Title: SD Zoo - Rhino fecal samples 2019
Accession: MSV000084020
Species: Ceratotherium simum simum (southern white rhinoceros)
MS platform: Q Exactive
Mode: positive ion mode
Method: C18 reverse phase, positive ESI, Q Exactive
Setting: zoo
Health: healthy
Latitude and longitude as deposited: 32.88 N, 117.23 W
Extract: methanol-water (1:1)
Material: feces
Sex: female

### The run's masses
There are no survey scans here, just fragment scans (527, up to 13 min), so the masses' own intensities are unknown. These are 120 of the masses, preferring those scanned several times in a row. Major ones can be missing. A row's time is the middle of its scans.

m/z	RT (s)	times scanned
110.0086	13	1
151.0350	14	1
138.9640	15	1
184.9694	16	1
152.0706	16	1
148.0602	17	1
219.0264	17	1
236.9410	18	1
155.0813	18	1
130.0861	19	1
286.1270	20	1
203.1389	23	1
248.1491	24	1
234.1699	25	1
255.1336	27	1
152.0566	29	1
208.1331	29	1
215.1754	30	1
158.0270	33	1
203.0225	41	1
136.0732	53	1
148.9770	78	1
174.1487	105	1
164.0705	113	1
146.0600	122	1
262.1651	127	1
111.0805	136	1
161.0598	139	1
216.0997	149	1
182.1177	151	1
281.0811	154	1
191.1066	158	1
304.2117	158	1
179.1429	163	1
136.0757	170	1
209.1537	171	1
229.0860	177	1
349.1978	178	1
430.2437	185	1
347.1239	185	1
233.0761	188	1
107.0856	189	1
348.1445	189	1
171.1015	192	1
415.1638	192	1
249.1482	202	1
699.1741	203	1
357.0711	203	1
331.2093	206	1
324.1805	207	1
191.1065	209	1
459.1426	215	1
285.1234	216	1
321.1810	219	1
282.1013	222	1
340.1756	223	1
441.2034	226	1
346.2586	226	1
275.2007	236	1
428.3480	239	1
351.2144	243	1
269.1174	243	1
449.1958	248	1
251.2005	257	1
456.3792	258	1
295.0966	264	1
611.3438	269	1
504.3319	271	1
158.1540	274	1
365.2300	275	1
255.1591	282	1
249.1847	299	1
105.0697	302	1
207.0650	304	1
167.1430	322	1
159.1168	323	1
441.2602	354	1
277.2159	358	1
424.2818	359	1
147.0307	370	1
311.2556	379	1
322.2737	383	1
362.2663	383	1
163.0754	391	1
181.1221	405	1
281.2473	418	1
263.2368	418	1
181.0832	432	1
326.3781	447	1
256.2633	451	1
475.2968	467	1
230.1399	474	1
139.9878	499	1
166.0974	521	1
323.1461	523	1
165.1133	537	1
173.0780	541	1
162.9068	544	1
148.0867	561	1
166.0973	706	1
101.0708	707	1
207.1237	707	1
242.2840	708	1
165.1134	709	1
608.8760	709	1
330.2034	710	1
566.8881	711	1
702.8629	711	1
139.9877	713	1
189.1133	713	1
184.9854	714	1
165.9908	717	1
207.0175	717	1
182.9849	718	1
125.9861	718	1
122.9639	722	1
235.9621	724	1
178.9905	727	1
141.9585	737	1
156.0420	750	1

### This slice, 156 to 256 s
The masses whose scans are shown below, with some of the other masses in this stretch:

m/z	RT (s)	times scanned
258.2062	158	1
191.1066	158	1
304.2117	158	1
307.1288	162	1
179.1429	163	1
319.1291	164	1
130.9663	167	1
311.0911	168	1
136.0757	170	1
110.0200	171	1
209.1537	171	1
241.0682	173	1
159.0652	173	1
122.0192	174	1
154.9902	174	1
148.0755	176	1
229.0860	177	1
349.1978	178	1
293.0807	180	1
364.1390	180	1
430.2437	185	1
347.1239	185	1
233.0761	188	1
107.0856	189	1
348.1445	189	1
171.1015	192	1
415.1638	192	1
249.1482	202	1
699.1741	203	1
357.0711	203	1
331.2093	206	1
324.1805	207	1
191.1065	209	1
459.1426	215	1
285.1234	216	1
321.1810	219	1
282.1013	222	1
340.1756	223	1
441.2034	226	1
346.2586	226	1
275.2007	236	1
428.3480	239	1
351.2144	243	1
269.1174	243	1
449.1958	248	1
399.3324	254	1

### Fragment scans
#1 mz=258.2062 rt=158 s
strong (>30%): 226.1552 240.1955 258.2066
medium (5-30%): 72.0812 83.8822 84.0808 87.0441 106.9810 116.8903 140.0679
Composition C14H28NO3+; not identified further. A better scan would help confirm this.

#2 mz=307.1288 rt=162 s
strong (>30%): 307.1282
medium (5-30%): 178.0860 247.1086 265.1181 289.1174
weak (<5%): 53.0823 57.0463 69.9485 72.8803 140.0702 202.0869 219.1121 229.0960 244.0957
C15H19N2O5+; most likely C15H18N2O5 as [M+H]+. No structure assigned. (p = 0.87).
Peaks: 140.0702 C7H10NO2+; 178.0860 C10H12NO2+; 202.0869 C12H12NO2+; 219.1121 C12H15N2O2+ (loss of C3H4O3); 247.1086 C13H15N2O3+ (loss of C2H4O2); 265.1181 C13H17N2O4+ (loss of C2H2O); 289.1174 C15H17N2O4+ (loss of H2O); 307.1282 precursor

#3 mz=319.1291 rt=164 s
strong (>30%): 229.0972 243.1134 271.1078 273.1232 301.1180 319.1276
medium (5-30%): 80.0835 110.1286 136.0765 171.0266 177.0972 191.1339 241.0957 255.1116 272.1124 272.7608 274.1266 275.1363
C16H19N2O5+; most likely C16H18N2O5 as [M+H]+. No structure assigned. (p = 0.81).
Peaks: 136.0765 C8H10NO+; 229.0972 C13H13N2O2+ (loss of C3H6O3); 243.1134 C14H15N2O2+ (loss of C2H4O3); 271.1078 C15H15N2O3+ (loss of CH4O2); 273.1232 C15H17N2O3+ (loss of CH2O2); 301.1180 C16H17N2O4+ (loss of H2O); 319.1276 precursor

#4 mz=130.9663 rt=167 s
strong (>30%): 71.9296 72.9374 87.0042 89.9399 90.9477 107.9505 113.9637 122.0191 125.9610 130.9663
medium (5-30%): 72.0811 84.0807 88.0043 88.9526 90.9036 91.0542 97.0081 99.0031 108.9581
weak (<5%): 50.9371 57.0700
Reads as iron adduct ion (FeC2H5NO2+). (p = 0.97)

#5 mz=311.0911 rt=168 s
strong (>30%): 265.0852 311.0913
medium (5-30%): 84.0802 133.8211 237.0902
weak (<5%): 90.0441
Precursor loses CH2O2 to 265.0852, C2H2O3 to 237.0902.

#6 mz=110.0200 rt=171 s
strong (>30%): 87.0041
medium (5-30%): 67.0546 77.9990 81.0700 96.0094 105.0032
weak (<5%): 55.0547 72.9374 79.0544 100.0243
Likely inorganic or metal-containing ion. A better scan would help confirm this. (p = 0.90)

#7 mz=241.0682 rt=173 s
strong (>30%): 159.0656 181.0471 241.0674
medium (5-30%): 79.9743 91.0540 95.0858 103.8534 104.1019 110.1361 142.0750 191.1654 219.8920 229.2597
[M+Na]+ of C9H14O6, probably triacetin, CC(=O)OCC(COC(C)=O)OC(C)=O. (p = 0.86). Likely class: Glycerolipids.
Candidates for C9H14O6 [M+Na]+, with the chance of each: triacetin, CC(=O)OCC(COC(C)=O)OC(C)=O: 86%; not listed: 14%
Peaks: 91.0540 C7H7+; 95.0858 C7H11+; 159.0656 C7H11O4+ (loss of C2H3NaO2); 181.0471 C7H10NaO4+ (loss of C2H4O2); 241.0674 precursor

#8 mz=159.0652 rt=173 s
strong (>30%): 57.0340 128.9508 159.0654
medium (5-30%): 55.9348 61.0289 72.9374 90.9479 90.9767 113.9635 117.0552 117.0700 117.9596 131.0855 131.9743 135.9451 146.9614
Best ion formula, uncertain: C7H11O4+. Possibly formed in the source.

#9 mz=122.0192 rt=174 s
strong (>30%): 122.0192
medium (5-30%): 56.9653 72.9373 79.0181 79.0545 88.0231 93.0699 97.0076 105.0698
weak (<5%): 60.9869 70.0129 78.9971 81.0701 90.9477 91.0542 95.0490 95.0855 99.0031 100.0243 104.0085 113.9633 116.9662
Precursor loses H2O to 104.0085.

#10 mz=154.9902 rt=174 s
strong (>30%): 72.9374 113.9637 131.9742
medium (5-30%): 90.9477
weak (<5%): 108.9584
Likely inorganic or metal-containing ion. (p = 0.80)

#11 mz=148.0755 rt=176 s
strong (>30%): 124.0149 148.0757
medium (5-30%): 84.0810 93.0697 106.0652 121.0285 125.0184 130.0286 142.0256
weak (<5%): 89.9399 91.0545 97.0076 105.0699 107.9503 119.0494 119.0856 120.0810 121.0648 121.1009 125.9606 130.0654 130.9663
Composition C9H10NO+; not identified further.

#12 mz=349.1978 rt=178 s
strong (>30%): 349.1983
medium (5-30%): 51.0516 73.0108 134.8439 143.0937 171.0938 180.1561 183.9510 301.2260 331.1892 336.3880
Best ion formula, uncertain: C18H30NaO5+. A better scan would help confirm this.

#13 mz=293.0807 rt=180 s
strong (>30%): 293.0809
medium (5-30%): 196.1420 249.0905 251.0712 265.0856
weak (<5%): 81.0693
C18H13O4+; most likely C18H12O4 as [M+H]+. No structure assigned. (p = 0.81).
Candidates for C18H12O4 [M+H]+, with the chance of each: CC1=c2cc3c(cc2OC1=O)=C(c1cccc(C)c1)C(=O)O3: 14%; not listed: 86%
Peaks: 249.0905 C17H13O2+ (loss of CO2); 251.0712 C16H11O3+ (loss of C2H2O); 265.0856 C17H13O3+ (loss of CO); 293.0809 precursor

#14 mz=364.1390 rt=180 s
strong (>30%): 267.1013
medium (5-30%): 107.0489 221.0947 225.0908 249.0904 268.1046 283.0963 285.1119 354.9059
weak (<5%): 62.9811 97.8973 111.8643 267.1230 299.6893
Composition C18H22NO7+; not identified further. A better scan would help confirm this. (p = 0.93).
Peaks: 107.0489 C7H7O+; 225.0908 C15H13O2+; 249.0904 C17H13O2+; 267.1013 C17H15O3+; 267.1230 C14H19O5+ (loss of C4H3NO2); 283.0963 C17H15O4+; 285.1119 C17H17O4+ (loss of CH5NO3)

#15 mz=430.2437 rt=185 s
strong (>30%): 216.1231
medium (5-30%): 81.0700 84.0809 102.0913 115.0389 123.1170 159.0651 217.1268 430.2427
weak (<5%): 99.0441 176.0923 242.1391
[M+H]+ of C21H35NO8, probably COC(=O)CCC(=O)OCCN1C(C)(C)CC(OC(=O)CCC(=O)OC)CC1(C)C. (p = 0.78).
Candidates for C21H35NO8 [M+H]+, with the chance of each: COC(=O)CCC(=O)OCCN1C(C)(C)CC(OC(=O)CCC(=O)OC)CC1(C)C: 78%; not listed: 22%
Peaks: 81.0700 C6H9+; 84.0809 C5H10N+ tetrahydropyridinium (piperidine type); 99.0441 C5H7O2+; 102.0913 C5H12NO+; 115.0389 C5H7O3+ (piece *C(=O)CCC(=O)OC); 123.1170 C9H15+; 159.0651 C7H11O4+ (piece *CCOC(=O)CCC(=O)OC); 176.0923 C7H14NO4+; 216.1231 C10H18NO4+; 242.1391 C12H20NO4+; 430.2427 precursor

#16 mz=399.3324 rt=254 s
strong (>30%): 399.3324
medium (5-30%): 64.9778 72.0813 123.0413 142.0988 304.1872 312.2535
C21H43N4O3+; most likely C21H42N4O3 as [M+H]+. No structure assigned. A better scan would help confirm this. (p = 0.83).
Peaks: 72.0813 C4H10N+; 312.2535 C18H34NO3+ (loss of C3H9N3); 399.3324 precursor

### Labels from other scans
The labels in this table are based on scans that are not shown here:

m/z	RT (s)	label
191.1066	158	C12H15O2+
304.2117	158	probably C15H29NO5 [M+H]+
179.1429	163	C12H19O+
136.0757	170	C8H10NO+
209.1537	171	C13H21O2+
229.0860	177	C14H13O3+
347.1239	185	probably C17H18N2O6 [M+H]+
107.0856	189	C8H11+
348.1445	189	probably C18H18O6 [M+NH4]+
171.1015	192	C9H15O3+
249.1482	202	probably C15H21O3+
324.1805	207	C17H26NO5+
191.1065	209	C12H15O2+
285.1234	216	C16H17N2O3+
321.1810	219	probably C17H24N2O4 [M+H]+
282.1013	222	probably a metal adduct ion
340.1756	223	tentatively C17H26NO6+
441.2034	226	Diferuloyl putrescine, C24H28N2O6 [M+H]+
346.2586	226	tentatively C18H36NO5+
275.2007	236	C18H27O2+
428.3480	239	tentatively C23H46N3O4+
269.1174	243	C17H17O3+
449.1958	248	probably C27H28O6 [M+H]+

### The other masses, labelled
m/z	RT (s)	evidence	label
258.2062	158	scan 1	probably C14H28NO3+
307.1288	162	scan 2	probably C15H18N2O5 [M+H]+
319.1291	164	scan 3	probably C16H18N2O5 [M+H]+
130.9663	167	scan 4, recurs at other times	probably an iron adduct ion (perhaps background, or a peak's tail)
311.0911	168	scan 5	unlabelled
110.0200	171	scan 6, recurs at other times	probably an inorganic or metal-containing ion (perhaps background, or a peak's tail)
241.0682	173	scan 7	likely triacetin, C9H14O6 [M+Na]+
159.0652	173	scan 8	tentatively C7H11O4+
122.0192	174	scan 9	unlabelled
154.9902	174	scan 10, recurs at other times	probably an inorganic or metal-containing ion (perhaps background, or a peak's tail)
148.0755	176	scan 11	probably C9H10NO+
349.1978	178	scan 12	tentatively C18H30NaO5+
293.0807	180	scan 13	probably C18H12O4 [M+H]+
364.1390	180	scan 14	probably C18H22NO7+
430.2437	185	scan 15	likely COC(=O)CCC(=O)OCCN1C(C)(C)CC(OC(=O)CCC(=O)OC)CC1(C)C, C21H35NO8 [M+H]+, usually a lab contaminant
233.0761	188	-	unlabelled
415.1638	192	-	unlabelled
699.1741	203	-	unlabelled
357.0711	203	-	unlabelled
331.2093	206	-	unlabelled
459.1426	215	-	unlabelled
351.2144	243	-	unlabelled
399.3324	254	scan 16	probably C21H42N4O3 [M+H]+